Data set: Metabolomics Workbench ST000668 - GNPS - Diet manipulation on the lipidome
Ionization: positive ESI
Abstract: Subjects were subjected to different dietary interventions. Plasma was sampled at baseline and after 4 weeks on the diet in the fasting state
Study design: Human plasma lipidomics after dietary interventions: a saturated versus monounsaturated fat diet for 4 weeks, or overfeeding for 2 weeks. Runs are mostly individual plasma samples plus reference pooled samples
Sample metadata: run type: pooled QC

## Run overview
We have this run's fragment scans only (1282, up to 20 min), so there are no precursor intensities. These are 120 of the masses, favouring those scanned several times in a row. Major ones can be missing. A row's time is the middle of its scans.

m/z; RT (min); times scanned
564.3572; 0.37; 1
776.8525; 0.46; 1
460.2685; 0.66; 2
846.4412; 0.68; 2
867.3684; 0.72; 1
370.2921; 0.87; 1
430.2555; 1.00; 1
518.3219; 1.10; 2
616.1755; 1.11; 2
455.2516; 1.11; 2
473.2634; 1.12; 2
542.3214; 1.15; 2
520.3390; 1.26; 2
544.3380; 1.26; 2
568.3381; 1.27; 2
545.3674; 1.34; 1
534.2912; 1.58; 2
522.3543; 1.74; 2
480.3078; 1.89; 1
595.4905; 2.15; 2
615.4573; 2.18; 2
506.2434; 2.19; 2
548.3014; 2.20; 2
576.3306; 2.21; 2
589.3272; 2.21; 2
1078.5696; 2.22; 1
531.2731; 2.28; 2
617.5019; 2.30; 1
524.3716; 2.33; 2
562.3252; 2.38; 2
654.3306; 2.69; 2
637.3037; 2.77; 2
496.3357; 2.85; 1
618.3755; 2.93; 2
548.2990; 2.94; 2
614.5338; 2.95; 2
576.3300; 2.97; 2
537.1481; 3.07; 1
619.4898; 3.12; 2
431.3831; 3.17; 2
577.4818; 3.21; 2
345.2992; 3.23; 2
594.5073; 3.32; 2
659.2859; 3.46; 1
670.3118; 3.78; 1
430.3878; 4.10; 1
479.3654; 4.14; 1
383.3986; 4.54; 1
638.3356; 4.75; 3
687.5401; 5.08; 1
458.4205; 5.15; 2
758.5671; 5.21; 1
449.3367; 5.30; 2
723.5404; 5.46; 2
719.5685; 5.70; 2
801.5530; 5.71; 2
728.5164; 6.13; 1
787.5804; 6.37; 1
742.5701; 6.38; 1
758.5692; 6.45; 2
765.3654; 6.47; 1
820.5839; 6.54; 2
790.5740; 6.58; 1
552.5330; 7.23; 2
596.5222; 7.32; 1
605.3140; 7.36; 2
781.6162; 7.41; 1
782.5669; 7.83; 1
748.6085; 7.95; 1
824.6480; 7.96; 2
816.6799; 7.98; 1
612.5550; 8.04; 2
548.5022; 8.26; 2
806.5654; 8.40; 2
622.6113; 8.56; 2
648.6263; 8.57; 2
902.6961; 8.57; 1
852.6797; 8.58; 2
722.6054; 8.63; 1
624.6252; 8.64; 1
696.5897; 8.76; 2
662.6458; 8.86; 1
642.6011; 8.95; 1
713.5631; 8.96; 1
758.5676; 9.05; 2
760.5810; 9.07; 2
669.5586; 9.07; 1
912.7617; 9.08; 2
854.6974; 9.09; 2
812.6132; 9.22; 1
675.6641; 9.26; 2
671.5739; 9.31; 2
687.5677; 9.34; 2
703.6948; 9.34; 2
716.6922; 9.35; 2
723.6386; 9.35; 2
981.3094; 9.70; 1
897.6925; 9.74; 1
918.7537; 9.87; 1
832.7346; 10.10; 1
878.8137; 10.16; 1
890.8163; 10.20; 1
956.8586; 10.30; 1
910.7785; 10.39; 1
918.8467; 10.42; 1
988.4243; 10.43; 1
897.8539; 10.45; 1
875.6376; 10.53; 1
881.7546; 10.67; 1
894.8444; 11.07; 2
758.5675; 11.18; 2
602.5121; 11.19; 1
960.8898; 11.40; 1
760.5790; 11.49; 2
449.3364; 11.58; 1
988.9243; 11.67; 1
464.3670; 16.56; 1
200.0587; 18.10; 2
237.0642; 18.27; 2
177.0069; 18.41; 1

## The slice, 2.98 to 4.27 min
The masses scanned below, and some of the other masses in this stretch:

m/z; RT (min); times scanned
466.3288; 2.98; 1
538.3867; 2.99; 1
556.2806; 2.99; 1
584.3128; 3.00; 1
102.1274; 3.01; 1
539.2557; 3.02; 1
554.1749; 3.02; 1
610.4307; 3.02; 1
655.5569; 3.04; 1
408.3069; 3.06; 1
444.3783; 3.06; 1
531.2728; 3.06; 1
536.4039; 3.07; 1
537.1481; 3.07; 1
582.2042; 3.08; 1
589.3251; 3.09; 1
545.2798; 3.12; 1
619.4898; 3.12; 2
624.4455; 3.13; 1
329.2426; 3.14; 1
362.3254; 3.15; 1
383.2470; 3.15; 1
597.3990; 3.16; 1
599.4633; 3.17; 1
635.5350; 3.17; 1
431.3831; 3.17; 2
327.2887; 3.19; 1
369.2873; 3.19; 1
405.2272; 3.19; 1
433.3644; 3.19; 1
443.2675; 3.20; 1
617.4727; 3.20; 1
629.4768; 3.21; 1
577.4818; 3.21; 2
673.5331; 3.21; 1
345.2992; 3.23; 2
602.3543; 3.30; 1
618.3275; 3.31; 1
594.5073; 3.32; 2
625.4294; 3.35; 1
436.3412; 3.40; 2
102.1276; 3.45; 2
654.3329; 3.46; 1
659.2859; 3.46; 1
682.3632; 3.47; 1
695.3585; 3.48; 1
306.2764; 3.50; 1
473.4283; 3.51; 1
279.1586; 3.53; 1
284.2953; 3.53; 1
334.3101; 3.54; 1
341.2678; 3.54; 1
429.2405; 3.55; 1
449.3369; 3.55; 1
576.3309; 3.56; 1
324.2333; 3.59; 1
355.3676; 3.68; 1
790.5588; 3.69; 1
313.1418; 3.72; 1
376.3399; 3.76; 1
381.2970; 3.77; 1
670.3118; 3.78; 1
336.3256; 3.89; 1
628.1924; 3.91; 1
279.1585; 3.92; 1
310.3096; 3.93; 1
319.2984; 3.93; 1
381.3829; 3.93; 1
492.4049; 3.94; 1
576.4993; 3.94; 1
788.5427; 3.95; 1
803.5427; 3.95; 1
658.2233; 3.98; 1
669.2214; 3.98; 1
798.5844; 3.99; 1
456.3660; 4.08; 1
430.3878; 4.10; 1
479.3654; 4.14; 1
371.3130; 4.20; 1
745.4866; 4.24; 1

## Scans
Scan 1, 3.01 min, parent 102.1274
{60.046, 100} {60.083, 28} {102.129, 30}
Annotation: Ion formula C6H16N+; adduct and structure open. Some main peaks are unassigned, so the spectrum may be mixed.

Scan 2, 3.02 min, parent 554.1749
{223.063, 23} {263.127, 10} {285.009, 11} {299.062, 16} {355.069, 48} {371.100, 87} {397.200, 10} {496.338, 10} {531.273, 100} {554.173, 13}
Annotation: Likely siloxane background ion.

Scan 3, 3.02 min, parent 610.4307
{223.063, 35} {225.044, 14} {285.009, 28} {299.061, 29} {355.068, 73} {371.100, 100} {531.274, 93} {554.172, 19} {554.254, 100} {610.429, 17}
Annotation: Tentative composition C34H60NO8+. A better scan would help confirm this. Some main peaks are unassigned, so the spectrum may be mixed.

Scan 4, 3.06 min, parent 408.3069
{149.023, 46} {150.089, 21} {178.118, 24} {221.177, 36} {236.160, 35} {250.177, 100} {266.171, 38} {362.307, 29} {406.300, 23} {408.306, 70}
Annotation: No formula scored well. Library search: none.

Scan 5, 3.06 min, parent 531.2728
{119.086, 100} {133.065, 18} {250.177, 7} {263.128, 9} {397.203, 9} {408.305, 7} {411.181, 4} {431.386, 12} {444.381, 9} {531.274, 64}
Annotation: Tentative composition C33H39O6+. Another ion of the same compound would help confirm this.

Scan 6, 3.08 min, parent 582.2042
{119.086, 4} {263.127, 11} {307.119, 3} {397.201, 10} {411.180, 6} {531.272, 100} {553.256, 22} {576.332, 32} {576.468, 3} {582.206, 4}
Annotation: Likely siloxane background ion. A better scan would help confirm this.

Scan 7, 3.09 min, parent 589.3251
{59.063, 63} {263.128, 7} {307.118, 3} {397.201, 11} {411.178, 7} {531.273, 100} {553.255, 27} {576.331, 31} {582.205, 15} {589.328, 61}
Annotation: Tentative composition C35H45N2O6+. Another ion of the same compound would help confirm this.

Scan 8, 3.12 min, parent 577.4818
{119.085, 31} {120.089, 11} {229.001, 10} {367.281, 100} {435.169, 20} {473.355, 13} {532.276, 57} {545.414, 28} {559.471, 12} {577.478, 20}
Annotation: Mass differences fit H2O to 559.471. Tentative composition C36H65O5+. A better scan would help confirm this. Some main peaks are unassigned, so the spectrum may be mixed.

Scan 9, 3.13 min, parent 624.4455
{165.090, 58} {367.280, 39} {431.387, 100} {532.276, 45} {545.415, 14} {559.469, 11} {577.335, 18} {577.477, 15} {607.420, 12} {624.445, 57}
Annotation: Mass differences fit NH3 to 607.420. Tentative composition C35H62NO8+. A better scan would help confirm this.

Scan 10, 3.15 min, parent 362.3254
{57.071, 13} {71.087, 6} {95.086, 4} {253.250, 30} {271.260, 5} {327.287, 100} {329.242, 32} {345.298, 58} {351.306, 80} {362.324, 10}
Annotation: Mass differences fit NH3 to 345.298, H2O + NH3 to 327.287. Probably MG 17:0, C20H40O4, as [M+NH4]+.

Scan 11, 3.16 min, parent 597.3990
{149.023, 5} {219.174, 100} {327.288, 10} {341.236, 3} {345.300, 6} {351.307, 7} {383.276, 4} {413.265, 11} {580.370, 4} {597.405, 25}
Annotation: [M+NH4]+ of C34H49N3O5; best candidate, uncertain: Cn1c(=O)n(Cc2cc(C(C)(C)C)c(O)c(C(C)(C)C)c2)c(=O)n(Cc2cc(C(C)(C)C)c(O)c(C(C)(C)C)c2)c1=O. Likely class: Benzene and substituted derivatives.
Structure candidates for C34H49N3O5 [M+NH4]+, most likely first:
Cn1c(=O)n(Cc2cc(C(C)(C)C)c(O)c(C(C)(C)C)c2)c(=O)n(Cc2cc(C(C)(C)C)c(O)c(C(C)(C)C)c2)c1=O, p=63%
other, p=37%

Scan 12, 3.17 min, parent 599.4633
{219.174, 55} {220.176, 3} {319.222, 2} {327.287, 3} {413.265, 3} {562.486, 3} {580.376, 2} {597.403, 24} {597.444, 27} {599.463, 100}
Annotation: Tentative composition C36H64NaO5+. Another ion of the same compound would help confirm this.

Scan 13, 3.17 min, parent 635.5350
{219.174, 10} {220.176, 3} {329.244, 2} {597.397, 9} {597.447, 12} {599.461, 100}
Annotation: Tentative composition C38H71N2O5+. Another ion of the same compound would help confirm this. Some main peaks are unassigned, so the spectrum may be mixed.

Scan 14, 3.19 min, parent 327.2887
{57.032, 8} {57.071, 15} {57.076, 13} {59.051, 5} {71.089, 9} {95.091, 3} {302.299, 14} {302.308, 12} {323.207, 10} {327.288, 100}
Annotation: Tentative composition C20H39O3+.

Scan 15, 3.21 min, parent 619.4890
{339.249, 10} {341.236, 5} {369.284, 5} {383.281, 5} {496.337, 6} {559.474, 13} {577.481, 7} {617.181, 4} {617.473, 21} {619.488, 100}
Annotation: Mass differences fit C2H2O to 577.481. Tentative composition C36H68NaO6+. Another ion of the same compound would help confirm this.

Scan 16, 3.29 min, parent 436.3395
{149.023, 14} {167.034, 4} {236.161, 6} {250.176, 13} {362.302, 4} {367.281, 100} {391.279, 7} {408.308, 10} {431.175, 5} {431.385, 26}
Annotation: Mass differences fit C2H4 to 408.308. Tentative composition C26H46NO4+. A better scan would help confirm this. Some main peaks are unassigned, so the spectrum may be mixed.

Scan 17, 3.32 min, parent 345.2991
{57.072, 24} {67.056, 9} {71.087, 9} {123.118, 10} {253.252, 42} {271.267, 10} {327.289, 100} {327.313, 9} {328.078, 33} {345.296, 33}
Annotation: Mass differences fit H2O to 327.289. Tentatively the lipid MG 17:0 (C20H40O4, [M+H]+). A better scan would help confirm this.

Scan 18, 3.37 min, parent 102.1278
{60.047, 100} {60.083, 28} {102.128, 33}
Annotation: Tentative composition C6H16N+. Some main peaks are unassigned, so the spectrum may be mixed.

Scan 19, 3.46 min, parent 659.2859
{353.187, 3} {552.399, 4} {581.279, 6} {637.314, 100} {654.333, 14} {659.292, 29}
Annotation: Tentative composition C33H50NaO8P2+. Some main peaks are unassigned, so the spectrum may be mixed.

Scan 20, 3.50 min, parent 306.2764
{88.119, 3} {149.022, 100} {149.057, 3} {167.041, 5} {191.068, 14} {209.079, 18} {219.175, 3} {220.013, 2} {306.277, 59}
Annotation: Ion formula C18H37NNaO+; adduct and structure open. Another ion of the same compound would help confirm this.

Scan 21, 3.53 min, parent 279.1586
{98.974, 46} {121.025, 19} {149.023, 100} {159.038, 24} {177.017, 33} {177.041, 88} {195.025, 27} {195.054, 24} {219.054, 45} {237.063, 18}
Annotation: Ion C16H23O4+, likely [M+H]+ of C16H22O4; structure open. Some main peaks are unassigned, so the spectrum may be mixed.

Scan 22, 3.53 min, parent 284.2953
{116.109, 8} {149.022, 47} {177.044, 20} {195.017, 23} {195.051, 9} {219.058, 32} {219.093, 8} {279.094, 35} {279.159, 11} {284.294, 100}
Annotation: Ion formula C18H38NO+; adduct and structure open. Some main peaks are unassigned, so the spectrum may be mixed.

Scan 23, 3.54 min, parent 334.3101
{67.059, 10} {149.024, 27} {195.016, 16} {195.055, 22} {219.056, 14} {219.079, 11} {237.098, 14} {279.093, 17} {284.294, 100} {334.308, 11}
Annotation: Tentative composition C22H40NO+. A better scan would help confirm this. Some main peaks are unassigned, so the spectrum may be mixed.

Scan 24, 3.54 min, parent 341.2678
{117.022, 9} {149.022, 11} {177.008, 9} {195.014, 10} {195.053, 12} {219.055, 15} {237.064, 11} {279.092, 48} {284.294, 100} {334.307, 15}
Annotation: Tentative composition C20H37O4+. A better scan would help confirm this. Some main peaks are unassigned, so the spectrum may be mixed.

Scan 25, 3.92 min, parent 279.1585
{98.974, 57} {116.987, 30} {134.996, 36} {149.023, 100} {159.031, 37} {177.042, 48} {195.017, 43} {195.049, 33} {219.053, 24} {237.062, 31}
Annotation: Ion C16H23O4+, likely [M+H]+ of C16H22O4; structure open. Some main peaks are unassigned, so the spectrum may be mixed.

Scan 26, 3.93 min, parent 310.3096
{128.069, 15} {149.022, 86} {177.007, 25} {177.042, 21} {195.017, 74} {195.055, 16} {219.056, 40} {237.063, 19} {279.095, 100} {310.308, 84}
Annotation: Tentative composition C20H40NO+. Some main peaks are unassigned, so the spectrum may be mixed.

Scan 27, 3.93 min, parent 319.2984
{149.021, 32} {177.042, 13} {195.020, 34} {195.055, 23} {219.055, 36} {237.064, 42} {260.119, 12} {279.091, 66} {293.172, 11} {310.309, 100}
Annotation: Tentative composition C22H39O+. Another ion of the same compound would help confirm this. Some main peaks are unassigned, so the spectrum may be mixed.

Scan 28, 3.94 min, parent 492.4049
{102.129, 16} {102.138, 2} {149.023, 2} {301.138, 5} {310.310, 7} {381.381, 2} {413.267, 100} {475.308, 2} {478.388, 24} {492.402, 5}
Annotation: Tentative composition C30H54NO4+. A better scan would help confirm this. Some main peaks are unassigned, so the spectrum may be mixed.

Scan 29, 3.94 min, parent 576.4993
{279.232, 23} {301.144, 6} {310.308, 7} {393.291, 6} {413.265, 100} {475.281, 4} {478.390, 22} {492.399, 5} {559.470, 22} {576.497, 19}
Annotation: Tentative composition C36H66NO4+. Some main peaks are unassigned, so the spectrum may be mixed.

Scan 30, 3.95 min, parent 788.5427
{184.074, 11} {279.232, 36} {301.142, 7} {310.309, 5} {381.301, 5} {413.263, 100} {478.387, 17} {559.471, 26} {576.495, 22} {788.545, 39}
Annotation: Tentative composition C42H79NO10P+. A better scan would help confirm this.

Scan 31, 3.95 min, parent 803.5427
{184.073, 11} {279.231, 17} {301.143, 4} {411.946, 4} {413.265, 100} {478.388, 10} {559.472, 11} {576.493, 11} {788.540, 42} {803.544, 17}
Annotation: Tentative composition C48H76NaO8+. A better scan would help confirm this.

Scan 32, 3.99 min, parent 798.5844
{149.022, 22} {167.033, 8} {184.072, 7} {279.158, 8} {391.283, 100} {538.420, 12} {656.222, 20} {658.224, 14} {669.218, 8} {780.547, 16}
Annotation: Tentative composition C48H80NO8+. Another ion of the same compound would help confirm this.

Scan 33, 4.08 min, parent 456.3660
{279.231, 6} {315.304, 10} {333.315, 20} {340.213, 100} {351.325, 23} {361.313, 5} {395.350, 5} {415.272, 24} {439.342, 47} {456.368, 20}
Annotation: Mass differences fit NH3 to 439.342. Tentative composition C26H50NO5+. A better scan would help confirm this. Some main peaks are unassigned, so the spectrum may be mixed.

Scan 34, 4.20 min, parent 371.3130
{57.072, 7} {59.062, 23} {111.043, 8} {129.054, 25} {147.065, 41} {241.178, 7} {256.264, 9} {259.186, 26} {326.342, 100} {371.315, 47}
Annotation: Tentative composition C22H43O4+. A better scan would help confirm this. Some main peaks are unassigned, so the spectrum may be mixed.

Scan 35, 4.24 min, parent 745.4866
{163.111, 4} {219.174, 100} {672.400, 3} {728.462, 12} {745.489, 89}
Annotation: Mass differences fit NH3 to 728.462. [M+NH4]+ of C44H61N3O6; best candidate, uncertain: CC(C)(C)c1cc(Cn2c(=O)n(Cc3cc(C(C)(C)C)c(O)c(C(C)(C)C)c3)c(=O)n(Cc3cc(C(C)(C)C)c(O)c(C(C)(C)C)c3)c2=O)ccc1O. Likely class: Benzene and substituted derivatives.
Structure candidates for C44H61N3O6 [M+NH4]+, most likely first:
CC(C)(C)c1cc(Cn2c(=O)n(Cc3cc(C(C)(C)C)c(O)c(C(C)(C)C)c3)c(=O)n(Cc3cc(C(C)(C)C)c(O)c(C(C)(C)C)c3)c2=O)ccc1O, p=67%
other, p=33%

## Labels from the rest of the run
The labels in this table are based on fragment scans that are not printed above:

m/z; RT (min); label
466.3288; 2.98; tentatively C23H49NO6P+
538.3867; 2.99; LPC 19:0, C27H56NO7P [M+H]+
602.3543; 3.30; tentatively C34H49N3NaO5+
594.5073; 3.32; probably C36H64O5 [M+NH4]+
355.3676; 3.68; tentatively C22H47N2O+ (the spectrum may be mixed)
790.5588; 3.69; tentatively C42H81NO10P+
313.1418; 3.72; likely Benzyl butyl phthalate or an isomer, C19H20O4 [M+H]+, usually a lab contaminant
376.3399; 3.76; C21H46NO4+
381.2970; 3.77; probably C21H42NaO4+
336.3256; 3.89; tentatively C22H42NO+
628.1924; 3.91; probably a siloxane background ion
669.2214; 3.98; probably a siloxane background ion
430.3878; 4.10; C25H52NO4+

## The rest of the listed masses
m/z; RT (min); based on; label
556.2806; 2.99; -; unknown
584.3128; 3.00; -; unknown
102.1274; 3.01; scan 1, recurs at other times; probably C6H16N+ (the spectrum may be mixed) (perhaps background, or a peak's tail)
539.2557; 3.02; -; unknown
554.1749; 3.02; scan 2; probably a siloxane background ion
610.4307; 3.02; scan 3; tentatively C34H60NO8+ (the spectrum may be mixed)
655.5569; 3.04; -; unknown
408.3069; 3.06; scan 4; unknown
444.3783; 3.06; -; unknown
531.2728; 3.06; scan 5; tentatively C33H39O6+
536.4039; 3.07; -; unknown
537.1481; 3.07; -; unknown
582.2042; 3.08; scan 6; probably a siloxane background ion
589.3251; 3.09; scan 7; tentatively C35H45N2O6+
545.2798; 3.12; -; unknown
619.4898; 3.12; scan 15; tentatively C36H68NaO6+
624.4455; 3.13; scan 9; tentatively C35H62NO8+
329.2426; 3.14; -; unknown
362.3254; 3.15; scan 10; likely MG 17:0, C20H40O4 [M+NH4]+
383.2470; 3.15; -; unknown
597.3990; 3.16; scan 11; tentatively Cn1c(=O)n(Cc2cc(C(C)(C)C)c(O)c(C(C)(C)C)c2)c(=O)n(Cc2cc(C(C)(C)C)c(O)c(C(C)(C)C)c2)c1=O, C34H49N3O5 [M+NH4]+, usually a lab contaminant
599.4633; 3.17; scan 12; tentatively C36H64NaO5+
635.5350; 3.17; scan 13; tentatively C38H71N2O5+ (the spectrum may be mixed)
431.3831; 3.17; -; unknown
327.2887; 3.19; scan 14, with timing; probably [M+H-H2O]+ of the molecule that gives 345.2992 (tentatively MG 17:0)
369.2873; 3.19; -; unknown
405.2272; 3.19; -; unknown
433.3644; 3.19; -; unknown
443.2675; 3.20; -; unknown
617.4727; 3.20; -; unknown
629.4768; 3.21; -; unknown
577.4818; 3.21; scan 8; tentatively C36H65O5+ (the spectrum may be mixed)
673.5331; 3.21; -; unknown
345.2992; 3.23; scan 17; tentatively MG 17:0, C20H40O4 [M+H]+
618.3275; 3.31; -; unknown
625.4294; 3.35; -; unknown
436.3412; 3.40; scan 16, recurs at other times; tentatively C26H46NO4+ (the spectrum may be mixed) (perhaps background, or a peak's tail)
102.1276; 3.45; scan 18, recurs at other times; tentatively C6H16N+ (the spectrum may be mixed) (perhaps background, or a peak's tail)
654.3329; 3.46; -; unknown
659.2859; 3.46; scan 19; tentatively C33H50NaO8P2+ (the spectrum may be mixed)
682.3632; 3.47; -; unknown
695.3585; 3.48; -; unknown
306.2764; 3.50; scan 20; probably C18H37NNaO+
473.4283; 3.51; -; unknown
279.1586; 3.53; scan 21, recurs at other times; probably C16H22O4 [M+H]+ (the spectrum may be mixed) (perhaps background, or a peak's tail)
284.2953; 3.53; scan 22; probably C18H38NO+ (the spectrum may be mixed)
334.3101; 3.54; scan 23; tentatively C22H40NO+ (the spectrum may be mixed)
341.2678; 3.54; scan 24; tentatively C20H37O4+ (the spectrum may be mixed)
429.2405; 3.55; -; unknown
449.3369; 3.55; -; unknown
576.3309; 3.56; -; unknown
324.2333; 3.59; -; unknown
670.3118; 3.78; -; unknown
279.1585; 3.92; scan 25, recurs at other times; probably C16H22O4 [M+H]+ (the spectrum may be mixed) (perhaps background, or a peak's tail)
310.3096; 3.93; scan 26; tentatively C20H40NO+ (the spectrum may be mixed)
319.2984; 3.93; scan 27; tentatively C22H39O+ (the spectrum may be mixed)
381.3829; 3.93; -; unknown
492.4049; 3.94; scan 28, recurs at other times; tentatively C30H54NO4+ (the spectrum may be mixed) (perhaps background, or a peak's tail)
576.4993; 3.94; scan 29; tentatively C36H66NO4+ (the spectrum may be mixed)
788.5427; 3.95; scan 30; tentatively C42H79NO10P+
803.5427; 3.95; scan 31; tentatively C48H76NaO8+
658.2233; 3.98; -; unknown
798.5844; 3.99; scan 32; tentatively C48H80NO8+
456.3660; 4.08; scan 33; tentatively C26H50NO5+ (the spectrum may be mixed)
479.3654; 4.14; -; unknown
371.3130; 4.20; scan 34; tentatively C22H43O4+ (the spectrum may be mixed)
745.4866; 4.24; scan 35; tentatively CC(C)(C)c1cc(Cn2c(=O)n(Cc3cc(C(C)(C)C)c(O)c(C(C)(C)C)c3)c(=O)n(Cc3cc(C(C)(C)C)c(O)c(C(C)(C)C)c3)c2=O)ccc1O, C44H61N3O6 [M+NH4]+, usually a lab contaminant

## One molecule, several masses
- At 3.23 min, 2 masses probably come from one molecule, tentatively MG 17:0 (C20H40O4): 345.2992 [M+H]+ and 327.2887 [M+H-H2O]+.